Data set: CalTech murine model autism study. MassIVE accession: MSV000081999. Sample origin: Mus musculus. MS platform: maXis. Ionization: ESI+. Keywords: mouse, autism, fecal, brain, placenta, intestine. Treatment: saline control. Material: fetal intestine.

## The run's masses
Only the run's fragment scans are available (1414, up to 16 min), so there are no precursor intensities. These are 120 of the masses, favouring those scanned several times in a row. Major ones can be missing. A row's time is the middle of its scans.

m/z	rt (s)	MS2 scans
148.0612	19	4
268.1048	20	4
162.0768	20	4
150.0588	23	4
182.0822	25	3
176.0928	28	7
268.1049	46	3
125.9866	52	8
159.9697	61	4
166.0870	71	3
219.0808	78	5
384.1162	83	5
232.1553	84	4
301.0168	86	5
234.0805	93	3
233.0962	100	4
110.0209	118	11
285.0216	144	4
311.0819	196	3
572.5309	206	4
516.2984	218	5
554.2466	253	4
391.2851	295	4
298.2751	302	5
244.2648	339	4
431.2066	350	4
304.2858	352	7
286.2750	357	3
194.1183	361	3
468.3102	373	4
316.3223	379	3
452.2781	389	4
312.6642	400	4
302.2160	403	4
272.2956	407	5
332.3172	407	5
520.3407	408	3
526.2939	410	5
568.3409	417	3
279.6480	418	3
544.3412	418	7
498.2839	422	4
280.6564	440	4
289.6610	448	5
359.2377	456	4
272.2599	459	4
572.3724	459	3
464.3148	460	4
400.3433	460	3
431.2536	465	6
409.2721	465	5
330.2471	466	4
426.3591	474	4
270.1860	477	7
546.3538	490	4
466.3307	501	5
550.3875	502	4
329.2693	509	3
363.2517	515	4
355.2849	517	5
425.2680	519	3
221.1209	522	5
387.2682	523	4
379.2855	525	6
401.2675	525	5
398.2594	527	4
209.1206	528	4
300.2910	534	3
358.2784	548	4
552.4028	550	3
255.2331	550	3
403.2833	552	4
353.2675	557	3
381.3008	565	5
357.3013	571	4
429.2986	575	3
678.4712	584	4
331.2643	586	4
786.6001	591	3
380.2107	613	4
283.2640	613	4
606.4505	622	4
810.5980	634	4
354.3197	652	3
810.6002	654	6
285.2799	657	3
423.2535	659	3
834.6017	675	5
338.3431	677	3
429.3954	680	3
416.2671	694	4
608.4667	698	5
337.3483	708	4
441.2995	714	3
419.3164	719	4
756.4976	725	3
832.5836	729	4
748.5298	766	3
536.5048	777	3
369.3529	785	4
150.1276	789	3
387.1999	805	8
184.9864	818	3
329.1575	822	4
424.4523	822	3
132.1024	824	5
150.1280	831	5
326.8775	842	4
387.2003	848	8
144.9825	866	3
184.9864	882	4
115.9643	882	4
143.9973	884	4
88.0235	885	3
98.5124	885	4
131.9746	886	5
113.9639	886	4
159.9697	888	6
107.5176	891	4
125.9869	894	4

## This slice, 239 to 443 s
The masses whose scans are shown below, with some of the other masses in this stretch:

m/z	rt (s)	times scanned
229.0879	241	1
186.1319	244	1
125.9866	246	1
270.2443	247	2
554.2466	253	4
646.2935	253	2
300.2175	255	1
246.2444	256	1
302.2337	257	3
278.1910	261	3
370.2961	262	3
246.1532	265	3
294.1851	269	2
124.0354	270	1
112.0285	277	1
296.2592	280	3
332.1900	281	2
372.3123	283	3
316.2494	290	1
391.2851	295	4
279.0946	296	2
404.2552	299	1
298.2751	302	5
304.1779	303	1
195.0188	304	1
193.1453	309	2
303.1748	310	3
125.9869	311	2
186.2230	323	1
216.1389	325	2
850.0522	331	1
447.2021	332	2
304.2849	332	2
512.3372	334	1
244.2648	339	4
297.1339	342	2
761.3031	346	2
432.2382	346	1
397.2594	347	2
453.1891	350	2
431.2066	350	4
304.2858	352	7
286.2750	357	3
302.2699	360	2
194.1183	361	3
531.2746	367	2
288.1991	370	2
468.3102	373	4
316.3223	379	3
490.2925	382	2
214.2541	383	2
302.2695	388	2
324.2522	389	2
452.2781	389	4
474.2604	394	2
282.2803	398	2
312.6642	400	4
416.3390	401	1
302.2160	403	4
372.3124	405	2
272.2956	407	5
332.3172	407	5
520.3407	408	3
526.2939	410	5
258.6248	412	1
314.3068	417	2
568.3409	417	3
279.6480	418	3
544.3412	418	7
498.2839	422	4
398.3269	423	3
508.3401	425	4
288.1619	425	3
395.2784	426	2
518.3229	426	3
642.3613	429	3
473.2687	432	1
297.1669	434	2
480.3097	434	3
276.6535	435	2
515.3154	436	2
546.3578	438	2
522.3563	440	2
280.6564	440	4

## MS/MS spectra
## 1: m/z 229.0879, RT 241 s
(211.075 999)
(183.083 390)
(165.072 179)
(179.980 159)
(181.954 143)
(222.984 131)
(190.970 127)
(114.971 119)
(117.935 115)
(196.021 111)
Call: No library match. No confident formula. Neutral losses: CH2O2 to 183.083, CH2O2 + H2O to 165.072.

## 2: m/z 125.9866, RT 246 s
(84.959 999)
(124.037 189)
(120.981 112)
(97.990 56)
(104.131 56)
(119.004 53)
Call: Likely inorganic or metal-containing ion.

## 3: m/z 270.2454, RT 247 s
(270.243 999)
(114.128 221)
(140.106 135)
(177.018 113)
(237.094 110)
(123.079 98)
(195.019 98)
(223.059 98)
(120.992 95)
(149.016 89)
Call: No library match. No confident formula.

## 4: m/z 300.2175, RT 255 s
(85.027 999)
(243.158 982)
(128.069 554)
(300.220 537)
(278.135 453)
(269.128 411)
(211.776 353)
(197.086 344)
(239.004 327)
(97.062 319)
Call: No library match. No confident formula.

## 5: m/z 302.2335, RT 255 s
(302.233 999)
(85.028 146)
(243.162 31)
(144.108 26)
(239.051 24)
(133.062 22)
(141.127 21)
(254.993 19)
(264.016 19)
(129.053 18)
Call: Assigned ions: 141.127 C9H17O+, 85.028 C4H5O2+. Best ion formula, uncertain: C16H32NO4+.

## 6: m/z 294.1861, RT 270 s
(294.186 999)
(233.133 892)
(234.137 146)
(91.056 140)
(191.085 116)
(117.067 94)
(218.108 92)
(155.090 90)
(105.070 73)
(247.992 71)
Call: Fragment formulas: 233.133 C18H17+, 191.085 C15H11+, 105.070 C8H9+. Best ion formula, uncertain: C20H24NO+.

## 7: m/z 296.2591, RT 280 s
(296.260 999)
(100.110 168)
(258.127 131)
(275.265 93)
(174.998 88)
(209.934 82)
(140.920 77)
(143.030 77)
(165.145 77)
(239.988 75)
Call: Best ion formula, uncertain: C18H34NO2+.

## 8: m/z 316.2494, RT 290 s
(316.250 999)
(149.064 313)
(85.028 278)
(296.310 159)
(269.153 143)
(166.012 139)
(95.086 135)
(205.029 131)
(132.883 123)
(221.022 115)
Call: Best ion formula, uncertain: C17H34NO4+.

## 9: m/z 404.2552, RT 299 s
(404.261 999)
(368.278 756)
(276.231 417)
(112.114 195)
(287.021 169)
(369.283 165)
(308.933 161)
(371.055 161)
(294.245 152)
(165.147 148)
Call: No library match. No confident formula. Neutral losses: HCl to 368.278.

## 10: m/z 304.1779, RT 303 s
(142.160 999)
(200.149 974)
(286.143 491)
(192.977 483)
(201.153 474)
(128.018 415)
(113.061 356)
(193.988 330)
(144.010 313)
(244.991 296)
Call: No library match. No confident formula. By mass alone: 142.160 C9H20N+.

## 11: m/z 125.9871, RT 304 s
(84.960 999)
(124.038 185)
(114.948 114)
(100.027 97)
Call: Likely inorganic or metal-containing ion.

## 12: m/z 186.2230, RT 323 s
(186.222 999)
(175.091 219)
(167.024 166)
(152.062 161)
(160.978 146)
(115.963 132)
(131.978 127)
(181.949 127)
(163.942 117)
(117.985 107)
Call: Best ion formula, uncertain: C12H28N+. A better scan would help confirm this.

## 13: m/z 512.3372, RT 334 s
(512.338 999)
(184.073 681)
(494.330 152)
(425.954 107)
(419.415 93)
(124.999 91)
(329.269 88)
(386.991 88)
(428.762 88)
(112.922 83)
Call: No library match. Candidate ion formulas, none certain: C31H46NO5+, score 0.70. If C31H46NO5+: assigned product ions: 494.330 C31H44NO4+, 329.269 C19H37O4+.

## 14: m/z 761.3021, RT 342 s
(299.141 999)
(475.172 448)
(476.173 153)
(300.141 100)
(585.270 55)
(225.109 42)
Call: Assigned product ions: 475.172 C23H27N2O9+, 300.141 C9H22N3O8+, 299.141 C17H19N2O3+, 225.109 C7H17N2O6+. [M+H]+ of C39H44N4O12; a weak lead is Bilirubin glucuronide, C=CC1=C(C)C(=Cc2[nH]c(Cc3[nH]c(C=C4NC(=O)C(C)=C4C=C)c(C)c3CCC(=O)O)c(CCC(=O)OC3OC(C(=O)O)C(O)C(O)C3O)c2C)NC1=O or something close to it.
Candidates for C39H44N4O12 [M+H]+, with the chance of each: 0.20 Bilirubin glucuronide, C=CC1=C(C)C(=Cc2[nH]c(Cc3[nH]c(C=C4NC(=O)C(C)=C4C=C)c(C)c3CCC(=O)O)c(CCC(=O)OC3OC(C(=O)O)C(O)C(O)C3O)c2C)NC1=O; 0.20 mono(glucosyluronic acid)bilirubin, C=CC1=C(C)C(=Cc2[nH]c(Cc3[nH]c(C=C4NC(=O)C(C)=C4C=C)c(C)c3CCC(=O)OC3OC(C(=O)O)C(O)C(O)C3O)c(CCC(=O)O)c2C)NC1=O; 0.03 C=CC1=C(C)C(=Cc2[nH]c(Cc3[nH]c(C=C4NC(=O)C(C)=C4C=C)c(C)c3CCC(=O)O)c(CCC(=O)OC3C(O)C(O)OC(C(=O)O)C3O)c2C)NC1=O; 0.03 C=CC1=C(C)C(=Cc2[nH]c(Cc3[nH]c(C=C4NC(=O)C(C)=C4C=C)c(C)c3CCC(=O)O)c(CCC(=O)OC3C(O)OC(C(=O)O)C(O)C3O)c2C)NC1=O; 0.54 not listed

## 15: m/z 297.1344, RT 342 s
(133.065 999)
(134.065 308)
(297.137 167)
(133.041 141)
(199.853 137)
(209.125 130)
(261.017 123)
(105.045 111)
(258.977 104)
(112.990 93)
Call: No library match. No confident formula. By mass alone: 105.045 C6H5N2+.

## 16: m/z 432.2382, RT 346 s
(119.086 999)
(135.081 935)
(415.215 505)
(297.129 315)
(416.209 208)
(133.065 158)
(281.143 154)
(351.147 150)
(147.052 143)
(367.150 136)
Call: Assigned product ions: 416.209 C23H30NO6+, 415.215 C24H31O6+, 135.081 C9H11O+, 119.086 C9H11+. Best ion formula, uncertain: C24H34NO6+.

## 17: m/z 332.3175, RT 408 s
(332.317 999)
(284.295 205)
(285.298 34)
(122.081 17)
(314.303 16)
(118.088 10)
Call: Best ion formula, uncertain: C19H42NO3+. A better scan would help confirm this.

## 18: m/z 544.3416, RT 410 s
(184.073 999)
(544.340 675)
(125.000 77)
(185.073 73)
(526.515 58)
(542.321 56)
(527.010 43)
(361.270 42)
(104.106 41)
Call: Likely formula C28H50NO7P ([M+H]+, ion C28H51NO7P+). A better scan would help confirm this.

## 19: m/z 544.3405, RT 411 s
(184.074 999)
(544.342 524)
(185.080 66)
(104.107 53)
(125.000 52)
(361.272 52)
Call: Likely formula C28H50NO7P ([M+H]+, ion C28H51NO7P+). A better scan would help confirm this.

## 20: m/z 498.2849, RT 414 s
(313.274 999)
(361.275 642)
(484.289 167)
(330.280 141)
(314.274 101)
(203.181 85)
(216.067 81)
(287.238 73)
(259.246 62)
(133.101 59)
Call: Fragment formulas: 313.274 C19H37O3+, 287.238 C20H31O+, 216.067 C12H10NO3+, 133.101 C10H13+. A weak lead: LPS 16:0, C22H44NO9P, [M+H]+.

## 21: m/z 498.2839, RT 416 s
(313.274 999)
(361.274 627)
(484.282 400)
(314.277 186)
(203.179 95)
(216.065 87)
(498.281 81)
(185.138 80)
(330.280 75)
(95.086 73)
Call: Fragments: 313.274 C19H37O3+, 203.179 C15H23+, 95.086 C7H11+. A weak lead: LPS 16:0, C22H44NO9P, [M+H]+.

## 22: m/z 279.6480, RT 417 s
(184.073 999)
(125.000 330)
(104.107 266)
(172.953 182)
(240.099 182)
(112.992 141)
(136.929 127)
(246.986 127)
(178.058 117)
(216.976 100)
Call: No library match. No confident formula.

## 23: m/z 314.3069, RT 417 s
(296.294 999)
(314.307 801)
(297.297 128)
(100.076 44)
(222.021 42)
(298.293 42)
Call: The ion is C19H40NO2+. A better scan would help confirm this.

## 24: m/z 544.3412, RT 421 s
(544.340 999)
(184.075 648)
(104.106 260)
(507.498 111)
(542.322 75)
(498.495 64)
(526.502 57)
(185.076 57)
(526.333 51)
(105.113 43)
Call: A weak lead: LPC 20:4, C28H50NO7P, [M+H]+.

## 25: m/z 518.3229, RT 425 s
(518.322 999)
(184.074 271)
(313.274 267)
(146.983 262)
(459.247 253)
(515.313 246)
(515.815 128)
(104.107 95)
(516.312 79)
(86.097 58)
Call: The ion is C24H50NNaO7P+. A better scan would help confirm this.

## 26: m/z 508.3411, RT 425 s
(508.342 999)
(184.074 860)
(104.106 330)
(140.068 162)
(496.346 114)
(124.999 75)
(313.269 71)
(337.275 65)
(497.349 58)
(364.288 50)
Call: Peaks explained: 337.275 C21H37O3+, 184.074 C5H15NO4P+. Likely the lipid LPC 17:1 (C25H50NO7P, [M+H]+).

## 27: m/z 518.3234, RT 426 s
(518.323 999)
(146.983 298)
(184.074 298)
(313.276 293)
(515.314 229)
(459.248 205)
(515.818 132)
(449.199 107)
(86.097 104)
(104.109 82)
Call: The ion is C24H50NNaO7P+. A better scan would help confirm this.

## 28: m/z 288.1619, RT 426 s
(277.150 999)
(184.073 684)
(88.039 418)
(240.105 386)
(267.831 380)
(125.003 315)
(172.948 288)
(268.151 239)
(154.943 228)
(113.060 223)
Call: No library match. No confident formula. By mass alone: 113.060 C6H9O2+, 88.039 C3H6NO2+.

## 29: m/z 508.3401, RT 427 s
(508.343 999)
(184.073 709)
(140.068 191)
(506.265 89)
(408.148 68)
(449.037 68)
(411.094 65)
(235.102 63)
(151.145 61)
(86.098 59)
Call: A weak lead: LPC 17:1, C25H50NO7P, [M+H]+.

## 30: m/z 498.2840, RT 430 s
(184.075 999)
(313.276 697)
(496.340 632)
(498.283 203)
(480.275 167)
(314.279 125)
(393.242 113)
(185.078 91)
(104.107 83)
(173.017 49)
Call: Assigned ions: 313.276 C19H37O3+, 184.075 C5H15NO4P+. A weak lead: LPS 16:0, C22H44NO9P, [M+H]+.

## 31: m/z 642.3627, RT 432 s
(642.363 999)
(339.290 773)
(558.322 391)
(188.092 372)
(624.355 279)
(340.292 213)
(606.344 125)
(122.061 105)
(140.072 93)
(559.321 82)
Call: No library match. No confident formula. Neutral losses: H2O to 624.355. By mass alone: 122.061 C7H8NO+.

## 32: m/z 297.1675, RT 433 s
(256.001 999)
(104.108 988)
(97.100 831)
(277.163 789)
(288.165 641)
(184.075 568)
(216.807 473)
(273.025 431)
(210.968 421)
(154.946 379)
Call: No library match. No confident formula. By mass alone: 104.108 C5H14NO+. Often a marker: 104.108 (choline); isomers are possible.

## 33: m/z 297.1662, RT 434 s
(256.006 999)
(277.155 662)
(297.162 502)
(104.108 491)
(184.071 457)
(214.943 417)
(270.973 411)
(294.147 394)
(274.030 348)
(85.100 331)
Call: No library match. No confident formula. By mass alone: 104.108 C5H14NO+. Often a marker: 104.108 (choline); isomers are possible.

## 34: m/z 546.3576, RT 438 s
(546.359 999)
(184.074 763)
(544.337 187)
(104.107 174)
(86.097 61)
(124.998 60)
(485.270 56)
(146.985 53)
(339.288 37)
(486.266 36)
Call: A weak lead: LPC 20:3, C28H52NO7P, [M+H]+. A better scan would help confirm this.

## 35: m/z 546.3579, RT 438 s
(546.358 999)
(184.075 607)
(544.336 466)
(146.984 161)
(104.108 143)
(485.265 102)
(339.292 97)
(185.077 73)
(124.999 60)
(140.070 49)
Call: A weak lead: LPC 20:3, C28H52NO7P, [M+H]+. A better scan would help confirm this.

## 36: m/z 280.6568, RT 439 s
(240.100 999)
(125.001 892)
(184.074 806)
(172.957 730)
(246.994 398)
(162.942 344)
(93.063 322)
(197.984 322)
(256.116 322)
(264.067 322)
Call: Likely inorganic or metal-containing ion. A better scan would help confirm this.

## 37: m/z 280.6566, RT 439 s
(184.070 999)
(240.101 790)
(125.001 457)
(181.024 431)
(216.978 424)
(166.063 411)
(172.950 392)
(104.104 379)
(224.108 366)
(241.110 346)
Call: Likely inorganic or metal-containing ion. A better scan would help confirm this.

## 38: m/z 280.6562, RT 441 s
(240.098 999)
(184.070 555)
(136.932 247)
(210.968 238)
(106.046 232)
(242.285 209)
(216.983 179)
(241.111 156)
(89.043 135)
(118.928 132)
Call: Likely inorganic or metal-containing ion. A better scan would help confirm this.

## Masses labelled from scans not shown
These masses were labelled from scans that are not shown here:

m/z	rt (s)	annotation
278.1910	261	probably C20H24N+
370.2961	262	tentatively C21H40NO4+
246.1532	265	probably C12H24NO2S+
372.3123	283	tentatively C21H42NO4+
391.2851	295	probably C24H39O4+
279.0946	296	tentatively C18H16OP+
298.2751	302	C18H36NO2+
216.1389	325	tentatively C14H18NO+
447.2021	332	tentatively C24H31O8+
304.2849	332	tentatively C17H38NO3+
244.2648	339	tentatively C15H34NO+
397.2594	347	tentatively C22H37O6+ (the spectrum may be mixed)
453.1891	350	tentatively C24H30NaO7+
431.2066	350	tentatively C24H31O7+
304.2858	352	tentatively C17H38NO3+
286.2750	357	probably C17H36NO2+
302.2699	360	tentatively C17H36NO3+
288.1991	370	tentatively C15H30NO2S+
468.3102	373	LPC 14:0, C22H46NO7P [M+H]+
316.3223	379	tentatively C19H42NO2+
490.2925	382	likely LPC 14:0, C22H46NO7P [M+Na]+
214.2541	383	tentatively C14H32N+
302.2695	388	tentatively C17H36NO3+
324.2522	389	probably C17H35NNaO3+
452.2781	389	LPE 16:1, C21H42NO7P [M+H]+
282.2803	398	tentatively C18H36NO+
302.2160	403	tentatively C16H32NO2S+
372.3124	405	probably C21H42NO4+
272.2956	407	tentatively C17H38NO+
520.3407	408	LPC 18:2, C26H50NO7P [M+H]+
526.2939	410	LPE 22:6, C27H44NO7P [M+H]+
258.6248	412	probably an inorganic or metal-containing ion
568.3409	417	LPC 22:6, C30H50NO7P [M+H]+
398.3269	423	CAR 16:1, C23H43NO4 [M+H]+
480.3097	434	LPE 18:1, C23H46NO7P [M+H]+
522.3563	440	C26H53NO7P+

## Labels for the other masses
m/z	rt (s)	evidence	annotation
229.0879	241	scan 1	not assigned
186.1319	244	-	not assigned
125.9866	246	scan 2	probably an inorganic or metal-containing ion
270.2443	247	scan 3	not assigned
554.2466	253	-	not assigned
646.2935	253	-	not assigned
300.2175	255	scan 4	not assigned
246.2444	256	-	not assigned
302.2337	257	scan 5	tentatively C16H32NO4+
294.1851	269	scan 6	tentatively C20H24NO+
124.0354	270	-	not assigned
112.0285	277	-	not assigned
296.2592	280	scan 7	tentatively C18H34NO2+
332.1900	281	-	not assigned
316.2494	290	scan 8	tentatively C17H34NO4+
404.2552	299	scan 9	not assigned
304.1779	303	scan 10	not assigned
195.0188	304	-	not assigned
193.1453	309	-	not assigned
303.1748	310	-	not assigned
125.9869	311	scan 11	probably an inorganic or metal-containing ion
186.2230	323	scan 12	tentatively C12H28N+
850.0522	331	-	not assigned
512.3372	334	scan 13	not assigned
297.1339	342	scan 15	not assigned
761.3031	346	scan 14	tentatively Bilirubin glucuronide or an isomer, C39H44N4O12 [M+H]+
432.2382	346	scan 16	tentatively C24H34NO6+
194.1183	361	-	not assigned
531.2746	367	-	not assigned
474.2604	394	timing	probably [M+Na]+ of the molecule that gives 452.2781 (LPE 16:1)
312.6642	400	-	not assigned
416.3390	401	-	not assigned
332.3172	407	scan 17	tentatively C19H42NO3+
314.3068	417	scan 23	probably C19H40NO2+
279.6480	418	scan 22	not assigned
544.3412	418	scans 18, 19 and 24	tentatively LPC 20:4, C28H50NO7P [M+H]+
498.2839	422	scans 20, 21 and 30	tentatively LPS 16:0, C22H44NO9P [M+H]+
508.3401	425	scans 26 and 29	likely LPC 17:1, C25H50NO7P [M+H]+
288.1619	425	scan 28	not assigned
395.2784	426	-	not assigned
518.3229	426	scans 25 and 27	probably C24H50NNaO7P+
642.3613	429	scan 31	not assigned
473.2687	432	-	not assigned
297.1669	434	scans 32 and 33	not assigned
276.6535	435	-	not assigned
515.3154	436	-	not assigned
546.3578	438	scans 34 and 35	tentatively LPC 20:3, C28H52NO7P [M+H]+
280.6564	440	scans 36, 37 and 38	probably an inorganic or metal-containing ion

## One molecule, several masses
- At 389 s, 2 masses probably come from one molecule, LPE 16:1 (C21H42NO7P): 452.2781 [M+H]+ and 474.2604 [M+Na]+.